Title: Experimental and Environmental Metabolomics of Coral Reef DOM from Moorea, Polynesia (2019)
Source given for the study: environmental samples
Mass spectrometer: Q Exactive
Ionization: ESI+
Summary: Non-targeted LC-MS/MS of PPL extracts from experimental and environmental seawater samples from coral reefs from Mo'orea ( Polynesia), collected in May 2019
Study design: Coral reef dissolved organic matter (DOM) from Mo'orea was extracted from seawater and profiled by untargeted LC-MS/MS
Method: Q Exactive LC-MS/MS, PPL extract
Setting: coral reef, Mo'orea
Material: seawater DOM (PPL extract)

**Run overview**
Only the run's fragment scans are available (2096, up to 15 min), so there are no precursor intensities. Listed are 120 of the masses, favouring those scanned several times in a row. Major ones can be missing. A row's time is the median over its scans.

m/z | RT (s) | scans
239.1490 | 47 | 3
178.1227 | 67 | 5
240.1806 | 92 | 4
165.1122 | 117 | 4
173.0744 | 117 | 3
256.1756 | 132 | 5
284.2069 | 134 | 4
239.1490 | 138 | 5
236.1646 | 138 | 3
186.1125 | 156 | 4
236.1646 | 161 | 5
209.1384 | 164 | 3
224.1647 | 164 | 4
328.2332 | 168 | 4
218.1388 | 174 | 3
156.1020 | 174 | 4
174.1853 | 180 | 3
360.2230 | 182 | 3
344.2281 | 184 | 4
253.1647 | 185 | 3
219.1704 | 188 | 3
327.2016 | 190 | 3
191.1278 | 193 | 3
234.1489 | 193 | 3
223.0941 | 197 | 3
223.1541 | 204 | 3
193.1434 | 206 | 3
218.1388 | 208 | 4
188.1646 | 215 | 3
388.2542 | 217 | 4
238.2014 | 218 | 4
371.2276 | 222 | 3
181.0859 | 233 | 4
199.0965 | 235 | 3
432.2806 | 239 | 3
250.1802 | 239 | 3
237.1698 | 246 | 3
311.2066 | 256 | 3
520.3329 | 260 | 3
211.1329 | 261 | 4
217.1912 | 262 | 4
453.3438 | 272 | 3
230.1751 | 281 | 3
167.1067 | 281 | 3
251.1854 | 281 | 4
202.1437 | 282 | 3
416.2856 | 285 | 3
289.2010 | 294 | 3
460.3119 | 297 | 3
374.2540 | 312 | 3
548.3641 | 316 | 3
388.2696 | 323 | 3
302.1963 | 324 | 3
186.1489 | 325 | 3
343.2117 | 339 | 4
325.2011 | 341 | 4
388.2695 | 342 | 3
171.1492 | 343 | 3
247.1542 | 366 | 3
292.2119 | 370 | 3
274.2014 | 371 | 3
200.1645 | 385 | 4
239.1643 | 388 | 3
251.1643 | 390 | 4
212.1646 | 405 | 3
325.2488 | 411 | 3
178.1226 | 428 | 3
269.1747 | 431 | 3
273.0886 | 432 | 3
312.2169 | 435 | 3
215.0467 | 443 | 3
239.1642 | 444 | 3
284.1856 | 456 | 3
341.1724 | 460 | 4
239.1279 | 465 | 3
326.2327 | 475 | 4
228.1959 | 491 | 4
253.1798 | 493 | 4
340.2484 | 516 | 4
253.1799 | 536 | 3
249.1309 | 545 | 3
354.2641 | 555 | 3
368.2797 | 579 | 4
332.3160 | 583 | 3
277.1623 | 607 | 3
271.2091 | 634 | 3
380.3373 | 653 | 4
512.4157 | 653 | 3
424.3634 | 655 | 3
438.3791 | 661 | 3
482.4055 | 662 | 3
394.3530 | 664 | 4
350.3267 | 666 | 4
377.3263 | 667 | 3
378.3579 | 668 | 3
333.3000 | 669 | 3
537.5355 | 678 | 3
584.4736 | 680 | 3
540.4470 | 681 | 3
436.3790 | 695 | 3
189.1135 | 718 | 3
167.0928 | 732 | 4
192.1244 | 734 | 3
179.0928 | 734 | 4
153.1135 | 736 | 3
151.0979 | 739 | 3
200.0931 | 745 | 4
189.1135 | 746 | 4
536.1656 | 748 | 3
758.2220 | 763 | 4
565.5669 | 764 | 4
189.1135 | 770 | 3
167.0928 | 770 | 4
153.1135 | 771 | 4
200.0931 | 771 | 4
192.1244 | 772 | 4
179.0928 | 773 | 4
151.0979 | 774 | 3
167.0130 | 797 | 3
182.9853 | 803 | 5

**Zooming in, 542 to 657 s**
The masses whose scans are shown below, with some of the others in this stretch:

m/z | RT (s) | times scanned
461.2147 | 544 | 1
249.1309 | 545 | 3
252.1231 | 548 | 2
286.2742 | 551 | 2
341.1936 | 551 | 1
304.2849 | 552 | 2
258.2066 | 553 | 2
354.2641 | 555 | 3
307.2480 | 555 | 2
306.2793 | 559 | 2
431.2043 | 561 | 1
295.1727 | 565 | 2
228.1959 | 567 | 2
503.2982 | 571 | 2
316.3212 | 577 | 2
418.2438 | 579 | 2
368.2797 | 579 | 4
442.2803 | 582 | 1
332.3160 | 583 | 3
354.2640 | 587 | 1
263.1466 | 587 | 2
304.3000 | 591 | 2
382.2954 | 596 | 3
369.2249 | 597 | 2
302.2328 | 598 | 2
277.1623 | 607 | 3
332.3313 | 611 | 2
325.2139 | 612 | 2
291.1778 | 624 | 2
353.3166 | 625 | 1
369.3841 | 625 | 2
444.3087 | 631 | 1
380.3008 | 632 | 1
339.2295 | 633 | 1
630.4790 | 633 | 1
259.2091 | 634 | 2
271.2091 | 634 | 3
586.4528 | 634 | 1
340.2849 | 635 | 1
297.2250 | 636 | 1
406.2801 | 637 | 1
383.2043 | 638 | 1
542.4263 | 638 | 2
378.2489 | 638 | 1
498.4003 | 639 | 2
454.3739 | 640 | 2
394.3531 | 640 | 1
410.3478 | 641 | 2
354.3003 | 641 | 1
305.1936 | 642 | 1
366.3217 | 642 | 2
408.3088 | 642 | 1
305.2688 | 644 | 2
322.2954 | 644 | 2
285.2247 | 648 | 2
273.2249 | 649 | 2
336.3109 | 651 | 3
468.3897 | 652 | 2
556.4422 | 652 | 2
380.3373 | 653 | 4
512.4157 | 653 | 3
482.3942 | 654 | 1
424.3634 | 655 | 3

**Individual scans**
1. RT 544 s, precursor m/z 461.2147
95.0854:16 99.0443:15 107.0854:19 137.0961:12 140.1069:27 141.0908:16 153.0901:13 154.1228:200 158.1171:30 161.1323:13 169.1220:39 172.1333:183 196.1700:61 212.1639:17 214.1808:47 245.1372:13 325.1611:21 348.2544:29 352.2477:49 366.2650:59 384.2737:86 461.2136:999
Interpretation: Composition C23H34NaO8+; not identified further. Another ion of the same compound would help confirm this.

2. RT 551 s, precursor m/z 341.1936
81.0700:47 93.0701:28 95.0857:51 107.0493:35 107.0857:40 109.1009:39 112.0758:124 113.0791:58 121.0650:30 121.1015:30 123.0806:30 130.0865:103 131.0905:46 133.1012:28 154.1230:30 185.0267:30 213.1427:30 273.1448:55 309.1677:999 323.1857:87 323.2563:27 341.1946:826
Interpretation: Best ion formula, uncertain: C16H30NaO6+.
Assigned peaks: m/z 81.0700 C6H9+; m/z 95.0857 C7H11+; m/z 107.0857 C8H11+; m/z 309.1677 C15H26NaO5+ loss of CH4O; m/z 341.1946 precursor

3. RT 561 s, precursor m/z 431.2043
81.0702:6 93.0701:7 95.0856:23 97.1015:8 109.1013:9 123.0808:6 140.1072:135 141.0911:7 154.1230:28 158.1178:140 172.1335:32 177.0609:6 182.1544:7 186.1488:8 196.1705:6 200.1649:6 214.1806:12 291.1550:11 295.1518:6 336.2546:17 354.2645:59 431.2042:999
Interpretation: Best ion formula, uncertain: C22H32NaO7+. Another ion of the same compound would help confirm this.

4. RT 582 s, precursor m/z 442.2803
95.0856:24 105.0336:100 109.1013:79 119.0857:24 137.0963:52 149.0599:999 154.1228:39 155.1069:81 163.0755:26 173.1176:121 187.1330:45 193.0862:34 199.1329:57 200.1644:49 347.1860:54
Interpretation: Best ion formula, uncertain: C23H40NO7+.
Assigned peaks: m/z 105.0336 C7H5O+; m/z 109.1013 C8H13+; m/z 137.0963 C9H13O+; m/z 149.0599 C9H9O2+; m/z 155.1069 C9H15O2+; m/z 173.1176 C9H17O3+; m/z 187.1330 C10H19O3+; m/z 199.1329 C11H19O3+; m/z 200.1644 C11H22NO2+; m/z 347.1860 C20H27O5+

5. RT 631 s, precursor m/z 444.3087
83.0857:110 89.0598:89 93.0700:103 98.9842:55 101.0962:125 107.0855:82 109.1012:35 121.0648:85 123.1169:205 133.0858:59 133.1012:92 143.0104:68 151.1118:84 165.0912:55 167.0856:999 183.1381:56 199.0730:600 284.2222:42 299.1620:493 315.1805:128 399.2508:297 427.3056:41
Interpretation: Ion C20H47NO7P+, likely [M+NH4]+ of C20H43O7P; structure open. A better scan would help confirm this.
Assigned peaks: m/z 83.0857 C6H11+; m/z 89.0598 C4H9O2+; m/z 93.0700 C7H9+; m/z 98.9842 H4O4P+; m/z 101.0962 C6H13O+; m/z 107.0855 C8H11+; m/z 121.0648 C8H9O+; m/z 123.1169 C9H15+; m/z 133.0858 C6H13O3+; m/z 133.1012 C10H13+; m/z 143.0104 C2H8O5P+; m/z 151.1118 C10H15O+; m/z 165.0912 C10H13O2+; m/z 167.0856 C13H11+; m/z 183.1381 C11H19O2+; m/z 199.0730 C6H16O5P+; m/z 299.1620 C12H28O6P+; m/z 399.2508 C18H40O7P+ loss of C2H7N

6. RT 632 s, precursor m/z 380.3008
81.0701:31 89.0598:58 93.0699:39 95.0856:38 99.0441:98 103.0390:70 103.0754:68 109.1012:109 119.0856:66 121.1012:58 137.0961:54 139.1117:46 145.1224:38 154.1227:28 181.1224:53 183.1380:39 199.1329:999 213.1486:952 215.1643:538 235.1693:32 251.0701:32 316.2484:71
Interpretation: Ion C19H42NO6+, likely [M+NH4]+ of C19H38O6; structure open. Much of the strong signal is not assigned to this ion.

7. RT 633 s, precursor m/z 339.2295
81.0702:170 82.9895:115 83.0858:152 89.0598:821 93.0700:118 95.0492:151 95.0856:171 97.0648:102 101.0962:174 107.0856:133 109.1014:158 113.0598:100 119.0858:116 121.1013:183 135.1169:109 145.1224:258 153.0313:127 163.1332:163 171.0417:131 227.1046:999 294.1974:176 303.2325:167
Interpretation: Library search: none. Candidate ion formulas, none certain: C16H36O5P+ 0.10. By mass alone: 163.1332 C8H19O3+, 145.1224 C8H17O2+, 135.1169 C10H15+, 121.1013 C9H13+, 119.0858 C9H11+, 113.0598 C6H9O2+, 109.1014 C8H13+, 107.0856 C8H11+, 101.0962 C6H13O+, 97.0648 C6H9O+, 95.0856 C7H11+, 95.0492 C6H7O+, 93.0700 C7H9+, 89.0598 C4H9O2+, 83.0858 C6H11+, 81.0702 C6H9+. Commonly read as 89.0598 (polyethylene glycol unit), though other structures fit.

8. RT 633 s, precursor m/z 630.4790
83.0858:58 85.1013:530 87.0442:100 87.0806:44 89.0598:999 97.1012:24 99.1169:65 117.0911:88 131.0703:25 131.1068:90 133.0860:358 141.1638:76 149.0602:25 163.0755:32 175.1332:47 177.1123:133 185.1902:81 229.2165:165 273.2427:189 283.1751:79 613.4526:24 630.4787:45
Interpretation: [M+NH4]+ of C31H64O11; a weak lead is CCCCCCCCCCCOCCOCCOCCOCCOCCOCCOCCOCCOCCOCCO or something close to it. Class: Organooxygen compounds.
Assigned peaks: m/z 83.0858 C6H11+; m/z 85.1013 C6H13+; m/z 87.0442 C4H7O2+; m/z 87.0806 C5H11O+; m/z 89.0598 C4H9O2+; m/z 99.1169 C7H15+; m/z 117.0911 C6H13O2+; m/z 131.1068 C7H15O2+; m/z 133.0860 C6H13O3+; m/z 141.1638 C10H21+; m/z 175.1332 C9H19O3+; m/z 177.1123 C8H17O4+; m/z 185.1902 C12H25O+; m/z 229.2165 C14H29O2+; m/z 273.2427 C16H33O3+; m/z 283.1751 C12H27O7+; m/z 630.4787 precursor

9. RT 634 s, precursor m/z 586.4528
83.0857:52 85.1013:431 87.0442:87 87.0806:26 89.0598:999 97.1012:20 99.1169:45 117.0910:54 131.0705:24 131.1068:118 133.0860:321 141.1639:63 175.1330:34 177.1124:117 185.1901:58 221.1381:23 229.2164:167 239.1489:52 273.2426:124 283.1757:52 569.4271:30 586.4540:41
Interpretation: [M+NH4]+ of C29H60O10; a weak lead is CCCCCCCCCCCOCCOCCOCCOCCOCCOCCOCCOCCOCCO or something close to it.
Assigned peaks: m/z 83.0857 C6H11+; m/z 85.1013 C6H13+; m/z 87.0442 C4H7O2+; m/z 89.0598 C4H9O2+; m/z 99.1169 C7H15+; m/z 117.0910 C6H13O2+; m/z 131.1068 C7H15O2+; m/z 133.0860 C6H13O3+; m/z 141.1639 C10H21+; m/z 177.1124 C8H17O4+; m/z 185.1901 C12H25O+; m/z 229.2164 C14H29O2+; m/z 239.1489 C10H23O6+; m/z 273.2426 C16H33O3+; m/z 283.1757 C12H27O7+; m/z 586.4540 precursor

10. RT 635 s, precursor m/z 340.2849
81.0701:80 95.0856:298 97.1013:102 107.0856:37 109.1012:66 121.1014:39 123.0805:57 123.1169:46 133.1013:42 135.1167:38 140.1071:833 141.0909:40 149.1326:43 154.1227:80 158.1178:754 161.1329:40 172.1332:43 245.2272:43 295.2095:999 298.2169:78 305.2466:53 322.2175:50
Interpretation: Ion C20H38NO3+, likely [M+H]+ of C20H37NO3; structure open.
Assigned peaks: m/z 81.0701 C6H9+; m/z 95.0856 C7H11+; m/z 97.1013 C7H13+; m/z 109.1012 C8H13+; m/z 123.0805 C8H11O+; m/z 123.1169 C9H15+; m/z 133.1013 C10H13+; m/z 140.1071 C8H14NO+; m/z 149.1326 C11H17+; m/z 154.1227 C9H16NO+; m/z 158.1178 C8H16NO2+; m/z 172.1332 C9H18NO2+; m/z 245.2272 C18H29+

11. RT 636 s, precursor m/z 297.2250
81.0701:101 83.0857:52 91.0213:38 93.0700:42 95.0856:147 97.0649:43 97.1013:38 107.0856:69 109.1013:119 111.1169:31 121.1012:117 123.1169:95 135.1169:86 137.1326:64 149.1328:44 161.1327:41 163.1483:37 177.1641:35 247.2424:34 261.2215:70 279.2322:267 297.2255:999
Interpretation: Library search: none. Formula: undetermined. By mass alone: 163.1483 C12H19+, 149.1328 C11H17+, 137.1326 C10H17+, 135.1169 C10H15+, 123.1169 C9H15+, 121.1012 C9H13+, 111.1169 C8H15+, 109.1013 C8H13+, 107.0856 C8H11+, 97.1013 C7H13+, 97.0649 C6H9O+, 95.0856 C7H11+, 93.0700 C7H9+, 83.0857 C6H11+, 81.0701 C6H9+.

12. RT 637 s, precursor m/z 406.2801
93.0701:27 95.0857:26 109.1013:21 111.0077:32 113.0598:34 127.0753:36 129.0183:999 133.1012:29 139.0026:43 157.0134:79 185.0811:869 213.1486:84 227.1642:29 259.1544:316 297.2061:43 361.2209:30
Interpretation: [M+NH4]+ of C20H36O7; a weak lead is CCCCCCOC(=O)C(O)(CC(=O)OCCCC)CC(=O)OCCCC or something close to it.
Assigned peaks: m/z 129.0183 C5H5O4+; m/z 157.0134 C6H5O5+; m/z 185.0811 C9H13O4+; m/z 213.1486 C12H21O3+; m/z 259.1544 C13H23O5+; m/z 297.2061 C17H29O4+
Ranked candidates for C20H36O7 [M+NH4]+: 25% CCCCCCOC(=O)C(O)(CC(=O)OCCCC)CC(=O)OCCCC; 10% CCCCCCOC(=O)CC(O)(CC(=O)OCCCC)C(=O)OCCCC (in silico); 65% not listed

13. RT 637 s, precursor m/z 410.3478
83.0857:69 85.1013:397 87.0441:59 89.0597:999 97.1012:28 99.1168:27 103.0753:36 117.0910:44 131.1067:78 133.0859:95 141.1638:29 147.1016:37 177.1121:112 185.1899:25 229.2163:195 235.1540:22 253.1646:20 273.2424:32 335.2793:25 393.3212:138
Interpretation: [M+NH4]+ of C21H44O6; a weak lead is 2-[2-[2-[2-(2-undecoxyethoxy)ethoxy]ethoxy]ethoxy]ethanol, CCCCCCCCCCCOCCOCCOCCOCCOCCO or something close to it.
Assigned peaks: m/z 83.0857 C6H11+; m/z 85.1013 C6H13+; m/z 87.0441 C4H7O2+; m/z 117.0910 C6H13O2+; m/z 131.1067 C7H15O2+; m/z 393.3212 C21H45O6+ loss of NH3

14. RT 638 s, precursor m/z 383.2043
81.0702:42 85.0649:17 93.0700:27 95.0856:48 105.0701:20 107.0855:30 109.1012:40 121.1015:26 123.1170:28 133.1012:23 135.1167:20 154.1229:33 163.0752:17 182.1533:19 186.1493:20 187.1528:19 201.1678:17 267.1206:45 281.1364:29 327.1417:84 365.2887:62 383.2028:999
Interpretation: [M+Na]+ of C18H32O7; a weak lead is Tributyl citrate, CCCCOC(=O)CC(O)(CC(=O)OCCCC)C(=O)OCCCC or something close to it. A better scan would help confirm this.
Assigned peaks: m/z 81.0702 C6H9+; m/z 85.0649 C5H9O+; m/z 93.0700 C7H9+; m/z 95.0856 C7H11+; m/z 105.0701 C8H9+; m/z 107.0855 C8H11+; m/z 109.1012 C8H13+; m/z 121.1015 C9H13+; m/z 123.1170 C9H15+; m/z 133.1012 C10H13+; m/z 135.1167 C10H15+; m/z 163.0752 C10H11O2+; m/z 267.1206 C12H20NaO5+; m/z 281.1364 C13H22NaO5+; m/z 327.1417 C14H24NaO7+ loss of C4H8; m/z 383.2028 precursor
Ranked candidates for C18H32O7 [M+Na]+: 10% Tributyl citrate, CCCCOC(=O)CC(O)(CC(=O)OCCCC)C(=O)OCCCC; 90% not listed

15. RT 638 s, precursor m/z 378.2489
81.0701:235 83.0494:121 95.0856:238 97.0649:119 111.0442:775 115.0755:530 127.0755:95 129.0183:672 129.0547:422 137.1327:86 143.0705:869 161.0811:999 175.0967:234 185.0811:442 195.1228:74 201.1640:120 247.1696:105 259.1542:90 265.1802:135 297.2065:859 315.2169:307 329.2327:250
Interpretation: Elutes with scan 14, and together they fit one molecule, C18H32O7, as [M+Na]+ there and [M+NH4]+ here. [M+NH4]+ of C18H32O7; best candidate, uncertain: Tributyl citrate, CCCCOC(=O)CC(O)(CC(=O)OCCCC)C(=O)OCCCC.
Assigned peaks: m/z 81.0701 C6H9+; m/z 83.0494 C5H7O+; m/z 95.0856 C7H11+; m/z 97.0649 C6H9O+; m/z 111.0442 C6H7O2+; m/z 115.0755 C6H11O2+; m/z 127.0755 C7H11O2+; m/z 129.0183 C5H5O4+; m/z 129.0547 C6H9O3+; m/z 137.1327 C10H17+; m/z 143.0705 C7H11O3+; m/z 161.0811 C7H13O4+; m/z 175.0967 C8H15O4+; m/z 185.0811 C9H13O4+; m/z 195.1228 C8H19O5+; m/z 201.1640 C15H21+; m/z 247.1696 C16H23O2+; m/z 259.1542 C13H23O5+; m/z 265.1802 C16H25O3+; m/z 297.2065 C17H29O4+; m/z 315.2169 C17H31O5+ loss of CH5NO2
Ranked candidates for C18H32O7 [M+NH4]+: 56% Tributyl citrate, CCCCOC(=O)CC(O)(CC(=O)OCCCC)C(=O)OCCCC; 10% tris(2-methylpropyl) 2-hydroxypropane-1,2,3-tricarboxylate, CC(C)COC(=O)CC(O)(CC(=O)OCC(C)C)C(=O)OCC(C)C; 4% CCCCOC(=O)CC(O)(CC(=O)OCC(C)C)C(=O)OCC(C)C; 30% not listed

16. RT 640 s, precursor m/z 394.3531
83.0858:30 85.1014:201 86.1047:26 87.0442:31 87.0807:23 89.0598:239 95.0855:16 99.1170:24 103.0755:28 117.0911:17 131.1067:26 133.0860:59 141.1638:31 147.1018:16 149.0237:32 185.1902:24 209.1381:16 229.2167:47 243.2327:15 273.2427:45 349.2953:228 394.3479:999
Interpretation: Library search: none. Formula: undetermined. Losses from the precursor: C2H7N to 349.2953. By mass alone: 147.1018 C7H15O3+, 141.1638 C10H21+, 133.0860 C6H13O3+, 131.1067 C7H15O2+, 117.0911 C6H13O2+, 103.0755 C5H11O2+, 99.1170 C7H15+, 95.0855 C7H11+, 89.0598 C4H9O2+, 87.0807 C5H11O+, 87.0442 C4H7O2+, 85.1014 C6H13+, 83.0858 C6H11+. Commonly read as 133.0860 (polyethylene glycol unit), 89.0598 (polyethylene glycol unit), though other structures fit.

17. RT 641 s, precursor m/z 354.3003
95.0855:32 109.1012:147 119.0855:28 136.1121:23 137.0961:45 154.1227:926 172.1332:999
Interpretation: [M+H]+ of C21H39NO3; a weak lead is 2-[1-[(dodecanoylamino)methyl]cyclohexyl]acetic acid, CCCCCCCCCCCC(=O)NCC1(CC(=O)O)CCCCC1 or something close to it.
Assigned peaks: m/z 109.1012 C8H13+; m/z 137.0961 C9H13O+; m/z 154.1227 C9H16NO+; m/z 172.1332 C9H18NO2+

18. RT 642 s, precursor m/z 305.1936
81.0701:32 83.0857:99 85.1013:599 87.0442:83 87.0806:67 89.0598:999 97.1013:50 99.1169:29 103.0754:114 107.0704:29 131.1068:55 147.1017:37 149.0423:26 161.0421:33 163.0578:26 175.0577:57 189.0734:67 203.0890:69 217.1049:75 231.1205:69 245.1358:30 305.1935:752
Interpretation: Best ion formula, uncertain: C19H29OS+. A better scan would help confirm this.

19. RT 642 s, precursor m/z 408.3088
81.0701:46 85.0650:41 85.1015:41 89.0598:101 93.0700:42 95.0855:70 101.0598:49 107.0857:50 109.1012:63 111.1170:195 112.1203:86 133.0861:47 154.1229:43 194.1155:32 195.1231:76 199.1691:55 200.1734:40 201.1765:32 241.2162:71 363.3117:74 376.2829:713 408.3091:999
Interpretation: Best ion formula, uncertain: C22H43NNaO4+. Another ion of the same compound would help confirm this.
Assigned peaks: m/z 81.0701 C6H9+; m/z 85.0650 C5H9O+; m/z 85.1015 C6H13+; m/z 93.0700 C7H9+; m/z 95.0855 C7H11+; m/z 101.0598 C5H9O2+; m/z 107.0857 C8H11+; m/z 109.1012 C8H13+; m/z 111.1170 C8H15+; m/z 154.1229 C9H16NO+; m/z 194.1155 C9H17NNaO2+; m/z 199.1691 C12H23O2+; m/z 241.2162 C15H29O2+; m/z 376.2829 C21H39NNaO3+ loss of CH4O; m/z 408.3091 precursor

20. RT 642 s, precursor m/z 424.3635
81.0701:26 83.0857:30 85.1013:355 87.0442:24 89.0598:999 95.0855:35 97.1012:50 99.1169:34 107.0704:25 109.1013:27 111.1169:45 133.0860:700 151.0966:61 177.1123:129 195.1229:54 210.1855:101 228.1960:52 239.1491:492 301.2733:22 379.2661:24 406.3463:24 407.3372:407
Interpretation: [M+NH4]+ of C22H46O6; probably Laureth-5, CCCCCCCCCCCCOCCOCCOCCOCCOCCO or a near isomer. Class: Organooxygen compounds.
Assigned peaks: m/z 85.1013 C6H13+; m/z 97.1012 C7H13+; m/z 111.1169 C8H15+; m/z 151.0966 C6H15O4+; m/z 195.1229 C8H19O5+; m/z 210.1855 C13H24NO+; m/z 228.1960 C13H26NO2+; m/z 239.1491 C10H23O6+; m/z 407.3372 C22H47O6+ loss of NH3

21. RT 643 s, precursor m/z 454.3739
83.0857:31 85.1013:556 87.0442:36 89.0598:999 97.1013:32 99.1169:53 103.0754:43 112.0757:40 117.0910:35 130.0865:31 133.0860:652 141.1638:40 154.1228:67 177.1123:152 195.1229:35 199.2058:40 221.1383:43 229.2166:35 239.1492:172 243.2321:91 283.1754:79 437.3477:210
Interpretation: Ion C23H52NO7+, likely [M+NH4]+ of C23H48O7; structure open.
Assigned peaks: m/z 85.1013 C6H13+; m/z 89.0598 C4H9O2+; m/z 99.1169 C7H15+; m/z 103.0754 C5H11O2+; m/z 133.0860 C6H13O3+; m/z 154.1228 C9H16NO+; m/z 177.1123 C8H17O4+; m/z 221.1383 C10H21O5+; m/z 239.1492 C10H23O6+; m/z 243.2321 C15H31O2+; m/z 283.1754 C12H27O7+; m/z 437.3477 C23H49O7+ loss of NH3
Ranked candidates for C23H48O7 [M+NH4]+: 10% CCCCCCCCCCCOCCOCCOCCOCCOCCOCCO; 10% CCCCCCCCCCOCC(C)OCCOCCOCCOCCOCCO (in silico); 80% not listed

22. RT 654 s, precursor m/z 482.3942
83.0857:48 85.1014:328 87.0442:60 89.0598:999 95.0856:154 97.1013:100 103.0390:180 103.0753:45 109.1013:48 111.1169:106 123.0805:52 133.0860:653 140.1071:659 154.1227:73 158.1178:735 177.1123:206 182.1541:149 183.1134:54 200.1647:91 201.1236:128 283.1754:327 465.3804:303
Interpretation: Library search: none. Formula: undetermined. By mass alone: 158.1178 C8H16NO2+, 154.1227 C9H16NO+, 140.1071 C8H14NO+, 133.0860 C6H13O3+, 123.0805 C8H11O+, 111.1169 C8H15+, 103.0390 C4H7O3+, 97.1013 C7H13+, 95.0856 C7H11+, 89.0598 C4H9O2+, 87.0442 C4H7O2+, 85.1014 C6H13+. Commonly read as 133.0860 (polyethylene glycol unit), 89.0598 (polyethylene glycol unit), though other structures fit.

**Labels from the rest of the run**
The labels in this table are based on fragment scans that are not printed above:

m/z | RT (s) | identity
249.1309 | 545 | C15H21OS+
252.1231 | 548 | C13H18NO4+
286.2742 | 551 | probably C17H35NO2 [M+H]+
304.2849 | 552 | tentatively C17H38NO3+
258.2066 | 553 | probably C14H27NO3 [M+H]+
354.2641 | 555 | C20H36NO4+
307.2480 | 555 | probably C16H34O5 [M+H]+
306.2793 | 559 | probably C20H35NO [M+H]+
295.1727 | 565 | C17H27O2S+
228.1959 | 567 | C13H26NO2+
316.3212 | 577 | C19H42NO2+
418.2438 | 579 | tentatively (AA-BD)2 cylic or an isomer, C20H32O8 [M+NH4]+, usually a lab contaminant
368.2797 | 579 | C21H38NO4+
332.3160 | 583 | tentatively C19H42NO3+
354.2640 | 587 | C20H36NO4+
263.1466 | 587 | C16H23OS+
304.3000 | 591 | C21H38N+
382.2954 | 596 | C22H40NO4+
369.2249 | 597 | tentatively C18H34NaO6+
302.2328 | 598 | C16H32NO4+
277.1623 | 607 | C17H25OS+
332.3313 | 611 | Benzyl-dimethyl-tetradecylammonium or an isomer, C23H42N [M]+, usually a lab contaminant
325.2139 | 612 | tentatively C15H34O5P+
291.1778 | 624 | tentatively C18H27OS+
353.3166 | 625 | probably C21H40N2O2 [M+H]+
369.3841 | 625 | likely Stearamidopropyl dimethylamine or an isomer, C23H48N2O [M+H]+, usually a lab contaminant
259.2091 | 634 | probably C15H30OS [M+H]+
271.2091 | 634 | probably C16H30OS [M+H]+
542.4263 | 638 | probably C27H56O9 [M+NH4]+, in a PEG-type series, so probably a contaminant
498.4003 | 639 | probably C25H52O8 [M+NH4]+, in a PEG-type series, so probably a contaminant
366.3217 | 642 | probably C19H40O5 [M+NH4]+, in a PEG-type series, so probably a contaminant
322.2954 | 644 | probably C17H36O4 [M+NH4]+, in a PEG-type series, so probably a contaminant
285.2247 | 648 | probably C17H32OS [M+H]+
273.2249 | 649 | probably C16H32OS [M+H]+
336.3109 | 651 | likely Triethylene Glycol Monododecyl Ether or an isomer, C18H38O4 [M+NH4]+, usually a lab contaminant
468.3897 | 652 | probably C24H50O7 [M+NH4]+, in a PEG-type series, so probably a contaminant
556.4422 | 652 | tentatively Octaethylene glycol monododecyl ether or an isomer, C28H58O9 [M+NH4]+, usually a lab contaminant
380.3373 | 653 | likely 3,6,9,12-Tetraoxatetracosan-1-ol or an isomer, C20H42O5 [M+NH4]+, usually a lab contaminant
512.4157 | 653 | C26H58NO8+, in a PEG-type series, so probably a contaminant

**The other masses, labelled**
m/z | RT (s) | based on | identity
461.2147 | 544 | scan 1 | probably C23H34NaO8+
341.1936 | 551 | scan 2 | tentatively C16H30NaO6+
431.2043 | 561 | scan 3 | tentatively C22H32NaO7+
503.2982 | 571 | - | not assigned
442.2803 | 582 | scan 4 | tentatively C23H40NO7+
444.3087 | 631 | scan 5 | probably C20H43O7P [M+NH4]+
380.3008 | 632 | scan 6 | probably C19H38O6 [M+NH4]+ (the spectrum may be mixed)
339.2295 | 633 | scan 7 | not assigned
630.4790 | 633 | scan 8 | tentatively CCCCCCCCCCCOCCOCCOCCOCCOCCOCCOCCOCCOCCOCCO or an isomer, C31H64O11 [M+NH4]+, usually a lab contaminant
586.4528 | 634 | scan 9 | tentatively CCCCCCCCCCCOCCOCCOCCOCCOCCOCCOCCOCCOCCO or an isomer, C29H60O10 [M+NH4]+, usually a lab contaminant
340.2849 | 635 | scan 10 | probably C20H37NO3 [M+H]+
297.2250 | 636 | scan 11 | not assigned
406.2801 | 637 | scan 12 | tentatively CCCCCCOC(=O)C(O)(CC(=O)OCCCC)CC(=O)OCCCC or an isomer, C20H36O7 [M+NH4]+, usually a lab contaminant
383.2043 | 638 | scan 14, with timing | probably [M+Na]+ of the molecule that gives 378.2489 (tentatively Tributyl citrate), usually a lab contaminant
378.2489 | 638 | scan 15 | tentatively Tributyl citrate, C18H32O7 [M+NH4]+, usually a lab contaminant
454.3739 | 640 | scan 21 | probably C23H48O7 [M+NH4]+, in a PEG-type series, so probably a contaminant
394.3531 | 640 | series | probably a PEG-type polymer or detergent, one of a series with steps of C2H4O
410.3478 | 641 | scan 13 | tentatively 2-[2-[2-[2-(2-undecoxyethoxy)ethoxy]ethoxy]ethoxy]ethanol or an isomer, C21H44O6 [M+NH4]+, usually a lab contaminant
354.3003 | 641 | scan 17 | tentatively 2-[1-[(dodecanoylamino)methyl]cyclohexyl]acetic acid or an isomer, C21H39NO3 [M+H]+
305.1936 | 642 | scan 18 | tentatively C19H29OS+
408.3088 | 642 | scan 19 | tentatively C22H43NNaO4+
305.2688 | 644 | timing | probably [M+H]+ of the molecule that gives 322.2954 (C17H36O4), in a PEG-type series, so probably a contaminant
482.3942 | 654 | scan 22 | not assigned
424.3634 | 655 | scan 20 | likely Laureth-5 or an isomer, C22H46O6 [M+NH4]+, usually a lab contaminant

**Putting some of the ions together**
- At 638 s, 2 masses probably come from one molecule, tentatively Tributyl citrate (C18H32O7), usually a lab contaminant: 378.2489 [M+NH4]+ and 383.2043 [M+Na]+.
- At 644 s, 2 masses probably come from one molecule, C17H36O4, in a PEG-type series, so probably a contaminant: 322.2954 [M+NH4]+ and 305.2688 [M+H]+.